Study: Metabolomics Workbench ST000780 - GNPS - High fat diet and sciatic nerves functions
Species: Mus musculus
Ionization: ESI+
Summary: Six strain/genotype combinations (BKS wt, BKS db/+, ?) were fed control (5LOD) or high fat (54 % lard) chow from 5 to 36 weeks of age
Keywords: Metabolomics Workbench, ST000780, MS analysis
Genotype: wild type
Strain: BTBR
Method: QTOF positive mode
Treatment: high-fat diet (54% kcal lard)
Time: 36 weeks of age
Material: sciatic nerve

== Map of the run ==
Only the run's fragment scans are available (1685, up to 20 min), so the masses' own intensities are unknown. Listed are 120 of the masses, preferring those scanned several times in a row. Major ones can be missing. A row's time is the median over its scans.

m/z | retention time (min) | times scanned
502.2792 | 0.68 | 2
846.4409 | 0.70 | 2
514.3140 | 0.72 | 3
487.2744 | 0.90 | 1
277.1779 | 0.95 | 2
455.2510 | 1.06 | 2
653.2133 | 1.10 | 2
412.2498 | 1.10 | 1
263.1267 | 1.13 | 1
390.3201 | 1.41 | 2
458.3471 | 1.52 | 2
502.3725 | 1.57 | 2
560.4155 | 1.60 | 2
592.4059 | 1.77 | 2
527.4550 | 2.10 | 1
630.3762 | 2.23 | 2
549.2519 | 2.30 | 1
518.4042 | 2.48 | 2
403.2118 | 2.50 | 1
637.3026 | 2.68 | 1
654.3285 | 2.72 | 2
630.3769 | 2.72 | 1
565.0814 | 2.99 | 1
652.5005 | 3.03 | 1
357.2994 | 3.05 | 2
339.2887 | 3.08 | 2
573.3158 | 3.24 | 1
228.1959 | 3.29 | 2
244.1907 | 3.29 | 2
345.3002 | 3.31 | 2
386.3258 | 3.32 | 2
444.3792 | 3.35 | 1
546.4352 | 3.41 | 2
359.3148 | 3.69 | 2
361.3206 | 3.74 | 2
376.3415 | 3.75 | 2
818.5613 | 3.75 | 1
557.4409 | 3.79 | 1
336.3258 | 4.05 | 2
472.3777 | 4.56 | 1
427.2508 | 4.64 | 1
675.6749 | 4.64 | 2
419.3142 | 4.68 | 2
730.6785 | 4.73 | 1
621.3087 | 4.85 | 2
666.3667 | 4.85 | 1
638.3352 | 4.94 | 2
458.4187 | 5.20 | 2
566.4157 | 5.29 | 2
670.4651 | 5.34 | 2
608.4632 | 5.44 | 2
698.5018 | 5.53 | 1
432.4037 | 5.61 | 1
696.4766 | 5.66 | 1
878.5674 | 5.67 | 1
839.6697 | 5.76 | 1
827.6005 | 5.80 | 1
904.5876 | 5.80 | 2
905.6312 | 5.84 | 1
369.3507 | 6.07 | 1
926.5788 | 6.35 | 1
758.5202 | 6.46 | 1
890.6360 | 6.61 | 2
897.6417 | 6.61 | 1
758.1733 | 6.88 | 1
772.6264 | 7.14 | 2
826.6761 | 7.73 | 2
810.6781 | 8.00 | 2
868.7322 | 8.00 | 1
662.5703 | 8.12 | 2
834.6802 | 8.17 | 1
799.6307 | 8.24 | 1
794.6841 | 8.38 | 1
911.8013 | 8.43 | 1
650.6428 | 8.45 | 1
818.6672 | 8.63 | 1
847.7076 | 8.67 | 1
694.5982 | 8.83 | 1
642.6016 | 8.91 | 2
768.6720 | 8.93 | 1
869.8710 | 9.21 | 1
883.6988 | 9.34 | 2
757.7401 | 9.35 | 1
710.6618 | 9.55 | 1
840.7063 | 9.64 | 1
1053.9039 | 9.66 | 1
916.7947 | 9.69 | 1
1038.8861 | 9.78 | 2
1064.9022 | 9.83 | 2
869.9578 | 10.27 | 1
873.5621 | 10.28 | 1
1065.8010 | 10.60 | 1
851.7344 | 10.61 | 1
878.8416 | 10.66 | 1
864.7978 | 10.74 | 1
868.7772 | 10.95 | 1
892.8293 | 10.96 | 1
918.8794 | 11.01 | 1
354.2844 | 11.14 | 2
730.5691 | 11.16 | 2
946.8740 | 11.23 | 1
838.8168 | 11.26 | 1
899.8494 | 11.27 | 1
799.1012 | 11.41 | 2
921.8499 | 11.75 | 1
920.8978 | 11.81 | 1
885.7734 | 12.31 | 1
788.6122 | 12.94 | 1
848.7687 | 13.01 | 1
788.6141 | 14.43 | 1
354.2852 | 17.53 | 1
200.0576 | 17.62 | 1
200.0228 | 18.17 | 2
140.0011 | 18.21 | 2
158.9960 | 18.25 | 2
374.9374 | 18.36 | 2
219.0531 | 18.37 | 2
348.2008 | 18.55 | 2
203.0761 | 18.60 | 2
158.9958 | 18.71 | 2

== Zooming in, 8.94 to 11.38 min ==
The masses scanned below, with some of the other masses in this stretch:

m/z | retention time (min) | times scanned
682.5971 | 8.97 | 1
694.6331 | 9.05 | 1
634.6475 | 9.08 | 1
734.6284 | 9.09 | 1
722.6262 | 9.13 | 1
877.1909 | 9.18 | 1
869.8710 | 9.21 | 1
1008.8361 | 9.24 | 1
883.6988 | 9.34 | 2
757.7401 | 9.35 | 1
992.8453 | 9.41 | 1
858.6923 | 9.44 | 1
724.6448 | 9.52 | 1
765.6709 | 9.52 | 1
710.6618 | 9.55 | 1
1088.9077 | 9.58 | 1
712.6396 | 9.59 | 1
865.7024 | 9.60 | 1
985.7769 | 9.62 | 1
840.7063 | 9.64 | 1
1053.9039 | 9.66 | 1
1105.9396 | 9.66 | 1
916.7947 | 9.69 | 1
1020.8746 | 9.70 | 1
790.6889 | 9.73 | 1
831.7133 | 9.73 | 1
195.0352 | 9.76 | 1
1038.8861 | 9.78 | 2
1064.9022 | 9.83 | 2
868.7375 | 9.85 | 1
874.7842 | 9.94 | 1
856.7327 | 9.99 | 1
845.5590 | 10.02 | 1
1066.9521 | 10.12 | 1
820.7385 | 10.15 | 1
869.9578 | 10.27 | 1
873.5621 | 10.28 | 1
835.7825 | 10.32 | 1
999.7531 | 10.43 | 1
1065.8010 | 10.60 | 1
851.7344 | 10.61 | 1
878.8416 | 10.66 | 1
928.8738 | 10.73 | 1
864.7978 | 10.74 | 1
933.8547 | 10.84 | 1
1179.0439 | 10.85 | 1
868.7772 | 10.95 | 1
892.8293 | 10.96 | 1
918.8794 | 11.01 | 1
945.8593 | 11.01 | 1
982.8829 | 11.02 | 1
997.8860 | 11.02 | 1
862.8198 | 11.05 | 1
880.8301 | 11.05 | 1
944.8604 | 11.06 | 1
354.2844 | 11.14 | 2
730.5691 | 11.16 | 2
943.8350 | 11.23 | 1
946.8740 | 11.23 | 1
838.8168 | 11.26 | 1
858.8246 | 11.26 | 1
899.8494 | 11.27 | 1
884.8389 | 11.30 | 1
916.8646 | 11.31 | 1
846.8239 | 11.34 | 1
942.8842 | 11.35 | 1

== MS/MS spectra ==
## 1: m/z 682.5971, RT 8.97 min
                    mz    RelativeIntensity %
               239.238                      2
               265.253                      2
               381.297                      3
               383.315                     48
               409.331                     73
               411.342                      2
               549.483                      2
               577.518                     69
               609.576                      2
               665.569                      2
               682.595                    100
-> C41H80NO6+; most likely C41H76O6 as [M+NH4]+. No structure assigned. Likely class: Glycerolipids.
Fragment ions:
  682.595 C41H80NO6+ (precursor)
  577.518 C37H69O4+ (C4H11NO2 lost)
  409.331 C25H45O4+
  383.315 C23H43O4+

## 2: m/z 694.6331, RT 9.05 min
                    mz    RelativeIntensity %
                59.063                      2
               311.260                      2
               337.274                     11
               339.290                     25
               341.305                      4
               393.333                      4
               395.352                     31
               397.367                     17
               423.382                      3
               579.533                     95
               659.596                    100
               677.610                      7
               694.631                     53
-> [M+NH4]+ of DG 40:2, C43H80O5 (rule-based lipid annotation).
Fragment ions:
  694.631 C43H84NO5+ (precursor)
  677.610 C43H81O5+ (NH3 lost)
  659.596 C43H79O4+ (H2O + NH3 lost)
  579.533 C37H71O4+ (C6H13NO lost)
  397.367 C25H49O3+
  395.352 C25H47O3+
  339.290 C21H39O3+
  337.274 C21H37O3+

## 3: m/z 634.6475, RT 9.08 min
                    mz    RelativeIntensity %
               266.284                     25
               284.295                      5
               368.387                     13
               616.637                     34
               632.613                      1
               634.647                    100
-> Ion formula C42H84NO2+; adduct and structure open.
Fragment ions:
  634.647 C42H84NO2+ (precursor)
  616.637 C42H82NO+ (H2O lost)
  368.387 C24H50NO+
  284.295 C18H38NO+
  266.284 C18H36N+

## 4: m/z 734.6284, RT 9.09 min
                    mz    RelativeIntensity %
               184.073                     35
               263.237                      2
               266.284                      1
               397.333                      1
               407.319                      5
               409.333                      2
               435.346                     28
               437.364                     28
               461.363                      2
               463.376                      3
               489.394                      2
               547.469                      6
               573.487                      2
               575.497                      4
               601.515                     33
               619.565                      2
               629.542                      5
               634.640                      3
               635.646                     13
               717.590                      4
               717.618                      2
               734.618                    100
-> Lipid: TG 42:3 (C45H80O6, [M+NH4]+).
Fragment ions:
  619.565 C40H75O4+ (C5H9NO2 lost)
  573.487 C37H65O4+ (C8H19NO2 lost)
  489.394 C31H53O4+
  463.376 C29H51O4+
  461.363 C29H49O4+
  437.364 C27H49O4+
  435.346 C27H47O4+
  409.333 C25H45O4+
  263.237 C18H31O+

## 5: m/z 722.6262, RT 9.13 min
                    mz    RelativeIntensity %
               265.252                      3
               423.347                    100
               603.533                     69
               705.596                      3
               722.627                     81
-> C44H84NO6+; most likely C44H80O6 as [M+NH4]+. No structure assigned. Likely class: Glycerolipids.
Fragment ions:
  722.627 C44H84NO6+ (precursor)
  603.533 C39H71O4+ (C5H13NO2 lost)
  423.347 C26H47O4+

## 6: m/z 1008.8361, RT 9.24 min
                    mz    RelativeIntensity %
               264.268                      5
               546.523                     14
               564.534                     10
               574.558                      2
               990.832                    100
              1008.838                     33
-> C60H114NO10+; most likely C60H113NO10 as [M+H]+. No structure assigned. Likely class: Sphingolipids.
Fragment ions:
  1008.838 C60H114NO10+ (precursor)
  990.832 C60H112NO9+ (H2O lost)
  564.534 C36H70NO3+
  264.268 C18H34N+
Candidates for C60H113NO10 [M+H]+, with the chance of each:
  CCCCCCC=CCCCCCCCCCC(=O)OC1C(OCC(NC(=O)C(O)CCCCCCCCCCCCCCCC)C(O)C=CCCCCCCCCCCCCC)OC(CO)C(O)C1O 50%
  none of these 50%

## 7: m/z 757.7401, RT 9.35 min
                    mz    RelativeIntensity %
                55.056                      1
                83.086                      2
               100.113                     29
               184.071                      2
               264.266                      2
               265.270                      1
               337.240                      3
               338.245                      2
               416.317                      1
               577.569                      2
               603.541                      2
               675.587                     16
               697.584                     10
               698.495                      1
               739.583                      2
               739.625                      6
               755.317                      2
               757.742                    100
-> By mass alone: 100.113 C6H14N+, 83.086 C6H11+. No formula scored well. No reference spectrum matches.

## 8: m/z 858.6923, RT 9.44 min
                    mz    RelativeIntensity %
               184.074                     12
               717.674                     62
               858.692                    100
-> Ion formula C49H97NO8P+; adduct and structure open. Likely class: Glycerophospholipids.
Fragment ions:
  858.692 C49H97NO8P+ (precursor)
  717.674 C47H89O4+ (C2H8NO4P lost)
  184.074 C5H15NO4P+

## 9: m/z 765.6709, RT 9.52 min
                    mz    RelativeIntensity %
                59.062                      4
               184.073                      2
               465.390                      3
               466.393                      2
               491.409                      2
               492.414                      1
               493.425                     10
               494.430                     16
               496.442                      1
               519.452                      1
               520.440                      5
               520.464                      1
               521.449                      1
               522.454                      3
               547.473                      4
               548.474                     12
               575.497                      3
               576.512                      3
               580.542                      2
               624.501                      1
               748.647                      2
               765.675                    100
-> Ion formula probably C46H89N2O6+. This ion alone may not settle the call.
Fragment ions:
  765.675 C46H89N2O6+ (precursor)
  748.647 C46H86NO6+ (NH3 lost)
  576.512 C37H68O4+•
  575.497 C32H67N2O6+ (C14H22 lost)
  547.473 C35H63O4+
  522.454 C32H60NO4+
  519.452 C32H59N2O3+
  493.425 C31H57O4+
  465.390 C24H53N2O6+

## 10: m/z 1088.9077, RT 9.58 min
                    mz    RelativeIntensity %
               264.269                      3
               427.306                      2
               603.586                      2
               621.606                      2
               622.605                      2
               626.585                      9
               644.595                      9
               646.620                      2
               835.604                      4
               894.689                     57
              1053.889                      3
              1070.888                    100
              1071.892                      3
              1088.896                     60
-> Ion formula probably C66H122NO10+.

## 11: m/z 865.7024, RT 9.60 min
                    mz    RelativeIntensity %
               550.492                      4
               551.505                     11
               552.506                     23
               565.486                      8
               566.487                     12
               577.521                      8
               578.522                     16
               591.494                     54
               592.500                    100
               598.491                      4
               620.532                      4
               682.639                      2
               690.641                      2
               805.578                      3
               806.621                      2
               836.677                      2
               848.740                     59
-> Ion formula probably C55H94NO6+. The selected precursor is its M+1 isotope peak.

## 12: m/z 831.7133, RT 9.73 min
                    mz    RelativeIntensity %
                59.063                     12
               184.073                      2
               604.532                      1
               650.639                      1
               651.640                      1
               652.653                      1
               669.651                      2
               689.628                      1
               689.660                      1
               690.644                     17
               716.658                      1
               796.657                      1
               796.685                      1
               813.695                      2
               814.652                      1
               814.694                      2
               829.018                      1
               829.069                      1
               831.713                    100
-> Ion formula probably C51H95N2O6+. This ion alone may not settle the call.

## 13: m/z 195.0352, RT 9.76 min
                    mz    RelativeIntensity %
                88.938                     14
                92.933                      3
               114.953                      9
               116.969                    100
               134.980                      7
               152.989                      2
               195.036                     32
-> Likely inorganic or metal-containing ion.

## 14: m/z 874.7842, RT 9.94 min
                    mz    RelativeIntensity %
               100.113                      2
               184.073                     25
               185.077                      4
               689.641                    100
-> Ion formula probably C55H104NO6+.
Fragment ions:
  689.641 C45H85O4+ (C10H19NO2 lost)

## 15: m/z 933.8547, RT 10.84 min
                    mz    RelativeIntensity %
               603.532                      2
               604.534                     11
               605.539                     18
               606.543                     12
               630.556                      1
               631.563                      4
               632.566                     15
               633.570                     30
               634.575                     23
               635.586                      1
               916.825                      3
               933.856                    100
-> Ion formula probably C58H113N2O6+. This ion alone may not settle the call.
Fragment ions:
  933.856 C58H113N2O6+ (precursor)
  634.575 C40H76NO4+
  633.570 C40H75NO4+•
  606.543 C38H72NO4+
  605.539 C38H71NO4+•

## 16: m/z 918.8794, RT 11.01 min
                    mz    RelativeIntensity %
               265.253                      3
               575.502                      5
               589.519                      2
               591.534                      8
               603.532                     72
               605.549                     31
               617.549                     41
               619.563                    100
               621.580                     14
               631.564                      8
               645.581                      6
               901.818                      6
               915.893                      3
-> Ion formula probably C59H116NO5+.
Fragment ions:
  621.580 C40H77O4+
  619.563 C40H75O4+
  605.549 C39H73O4+
  591.534 C38H71O4+

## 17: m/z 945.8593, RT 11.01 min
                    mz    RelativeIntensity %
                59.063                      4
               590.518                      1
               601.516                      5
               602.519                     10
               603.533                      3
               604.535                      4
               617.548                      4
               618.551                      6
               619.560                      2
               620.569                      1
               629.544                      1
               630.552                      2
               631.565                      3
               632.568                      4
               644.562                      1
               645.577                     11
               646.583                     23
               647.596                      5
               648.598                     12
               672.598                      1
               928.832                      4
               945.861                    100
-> Ion formula probably C60H114NO6+. The selected precursor is its M+1 isotope peak.

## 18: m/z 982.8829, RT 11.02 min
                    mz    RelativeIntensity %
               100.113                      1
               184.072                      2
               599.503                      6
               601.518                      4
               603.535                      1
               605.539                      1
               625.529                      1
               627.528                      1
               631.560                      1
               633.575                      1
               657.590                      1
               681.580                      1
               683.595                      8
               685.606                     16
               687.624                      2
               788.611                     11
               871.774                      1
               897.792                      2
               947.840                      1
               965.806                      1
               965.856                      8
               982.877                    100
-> Ion formula C63H116NO6+; adduct and structure open.

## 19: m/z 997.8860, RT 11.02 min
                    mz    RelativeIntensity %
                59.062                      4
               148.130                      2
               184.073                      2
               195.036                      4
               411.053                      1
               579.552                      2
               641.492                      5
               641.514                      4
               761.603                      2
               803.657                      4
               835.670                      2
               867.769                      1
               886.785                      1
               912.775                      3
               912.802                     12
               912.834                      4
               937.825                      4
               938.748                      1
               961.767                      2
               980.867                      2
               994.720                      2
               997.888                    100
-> Ion formula probably C63H117N2O6+. This ion alone may not settle the call.

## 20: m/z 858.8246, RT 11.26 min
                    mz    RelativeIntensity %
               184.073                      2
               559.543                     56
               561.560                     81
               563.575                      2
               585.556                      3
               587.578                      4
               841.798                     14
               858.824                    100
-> Precursor loses NH3 to 841.798. No formula scored well. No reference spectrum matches. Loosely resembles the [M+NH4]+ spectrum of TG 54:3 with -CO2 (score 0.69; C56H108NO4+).

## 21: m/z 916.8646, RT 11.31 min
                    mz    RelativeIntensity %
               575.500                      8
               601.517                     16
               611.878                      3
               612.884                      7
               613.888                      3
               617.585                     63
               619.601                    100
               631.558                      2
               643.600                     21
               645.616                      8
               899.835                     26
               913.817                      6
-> Ion formula probably C59H114NO5+.
Fragment ions:
  645.616 C43H81O3+
  643.600 C43H79O3+
  619.601 C41H79O3+
  617.585 C41H77O3+
  575.500 C37H67O4+

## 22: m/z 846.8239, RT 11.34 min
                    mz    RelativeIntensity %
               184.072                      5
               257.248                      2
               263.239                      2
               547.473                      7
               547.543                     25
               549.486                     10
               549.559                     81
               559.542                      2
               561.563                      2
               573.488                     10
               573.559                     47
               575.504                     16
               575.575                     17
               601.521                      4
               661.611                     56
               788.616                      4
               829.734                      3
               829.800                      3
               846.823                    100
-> Ion formula probably C55H108NO4+.
Fragment ions:
  846.823 C55H108NO4+ (precursor)
  661.611 C43H81O4+ (C12H27N lost)
  575.575 C39H75O2+
  573.559 C39H73O2+
  549.559 C37H73O2+
  549.486 C35H65O4+
  547.543 C37H71O2+
Candidates for C55H104O4 [M+NH4]+, with the chance of each:
  CCCCCC=CCC=CCCCCCCCC(=O)OCCCCCCCCCCCCCCCCCCCCCCCCCCCCCCCCCCCCC(=O)O 21%
  none of these 79%

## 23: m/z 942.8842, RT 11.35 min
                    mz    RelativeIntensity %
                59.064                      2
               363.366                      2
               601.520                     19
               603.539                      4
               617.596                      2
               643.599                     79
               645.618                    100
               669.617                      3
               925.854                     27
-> Ion formula probably C61H116NO5+.
Fragment ions:
  925.854 C61H113O5+ (NH3 lost)
  645.618 C43H81O3+
  643.599 C43H79O3+
  601.520 C39H69O4+

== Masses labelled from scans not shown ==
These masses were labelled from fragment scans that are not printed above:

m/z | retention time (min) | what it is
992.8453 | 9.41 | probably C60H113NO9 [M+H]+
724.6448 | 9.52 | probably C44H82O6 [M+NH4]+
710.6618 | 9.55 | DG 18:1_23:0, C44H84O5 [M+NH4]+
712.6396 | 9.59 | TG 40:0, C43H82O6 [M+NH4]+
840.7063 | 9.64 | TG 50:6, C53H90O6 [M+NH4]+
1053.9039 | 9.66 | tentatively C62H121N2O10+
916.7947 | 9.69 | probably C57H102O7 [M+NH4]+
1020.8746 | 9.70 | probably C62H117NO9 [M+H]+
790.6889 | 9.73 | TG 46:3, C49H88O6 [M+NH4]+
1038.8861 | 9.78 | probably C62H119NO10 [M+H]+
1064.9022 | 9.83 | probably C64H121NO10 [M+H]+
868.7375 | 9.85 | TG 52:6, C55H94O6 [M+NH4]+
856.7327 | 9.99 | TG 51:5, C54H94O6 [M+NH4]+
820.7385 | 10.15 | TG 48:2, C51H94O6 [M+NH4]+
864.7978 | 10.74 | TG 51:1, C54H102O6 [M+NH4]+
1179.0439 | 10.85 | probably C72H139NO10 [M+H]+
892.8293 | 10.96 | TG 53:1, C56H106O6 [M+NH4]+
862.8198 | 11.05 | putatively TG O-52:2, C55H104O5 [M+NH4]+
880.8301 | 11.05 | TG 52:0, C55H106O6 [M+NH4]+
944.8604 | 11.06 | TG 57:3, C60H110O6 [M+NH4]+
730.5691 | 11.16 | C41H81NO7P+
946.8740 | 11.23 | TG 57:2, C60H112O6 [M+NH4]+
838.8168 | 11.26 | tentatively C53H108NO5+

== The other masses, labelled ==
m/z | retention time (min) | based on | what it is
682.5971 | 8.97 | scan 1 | probably C41H76O6 [M+NH4]+
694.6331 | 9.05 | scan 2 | DG 40:2, C43H80O5 [M+NH4]+
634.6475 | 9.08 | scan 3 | C42H84NO2+
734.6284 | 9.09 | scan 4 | TG 42:3, C45H80O6 [M+NH4]+
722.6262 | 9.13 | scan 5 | probably C44H80O6 [M+NH4]+
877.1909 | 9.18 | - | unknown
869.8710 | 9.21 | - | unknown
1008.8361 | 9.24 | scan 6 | probably C60H113NO10 [M+H]+
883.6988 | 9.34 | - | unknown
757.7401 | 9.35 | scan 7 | unknown
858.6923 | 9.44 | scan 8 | C49H97NO8P+
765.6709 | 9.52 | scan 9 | tentatively C46H89N2O6+
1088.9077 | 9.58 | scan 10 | tentatively C66H122NO10+
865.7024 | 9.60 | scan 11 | perhaps an isotope peak of C55H94NO6+
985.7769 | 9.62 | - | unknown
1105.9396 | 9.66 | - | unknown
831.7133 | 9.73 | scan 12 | tentatively C51H95N2O6+
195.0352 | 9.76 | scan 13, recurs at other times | probably an inorganic or metal-containing ion (perhaps background, or a peak's tail)
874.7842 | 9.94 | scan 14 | tentatively C55H104NO6+
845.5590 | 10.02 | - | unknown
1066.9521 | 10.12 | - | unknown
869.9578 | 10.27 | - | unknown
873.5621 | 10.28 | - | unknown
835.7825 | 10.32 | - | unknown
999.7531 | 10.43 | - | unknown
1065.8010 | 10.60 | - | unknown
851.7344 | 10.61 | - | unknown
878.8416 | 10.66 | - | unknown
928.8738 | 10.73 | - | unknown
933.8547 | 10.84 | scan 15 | tentatively C58H113N2O6+
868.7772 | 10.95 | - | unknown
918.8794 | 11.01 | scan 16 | tentatively C59H116NO5+
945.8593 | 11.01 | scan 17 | perhaps an isotope peak of C60H114NO6+
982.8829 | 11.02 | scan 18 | probably C63H116NO6+
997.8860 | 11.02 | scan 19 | tentatively C63H117N2O6+
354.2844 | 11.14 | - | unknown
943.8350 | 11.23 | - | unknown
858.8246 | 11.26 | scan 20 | unknown
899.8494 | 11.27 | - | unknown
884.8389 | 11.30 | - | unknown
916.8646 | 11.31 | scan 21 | tentatively C59H114NO5+
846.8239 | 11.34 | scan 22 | tentatively C55H108NO4+
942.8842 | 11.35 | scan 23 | tentatively C61H116NO5+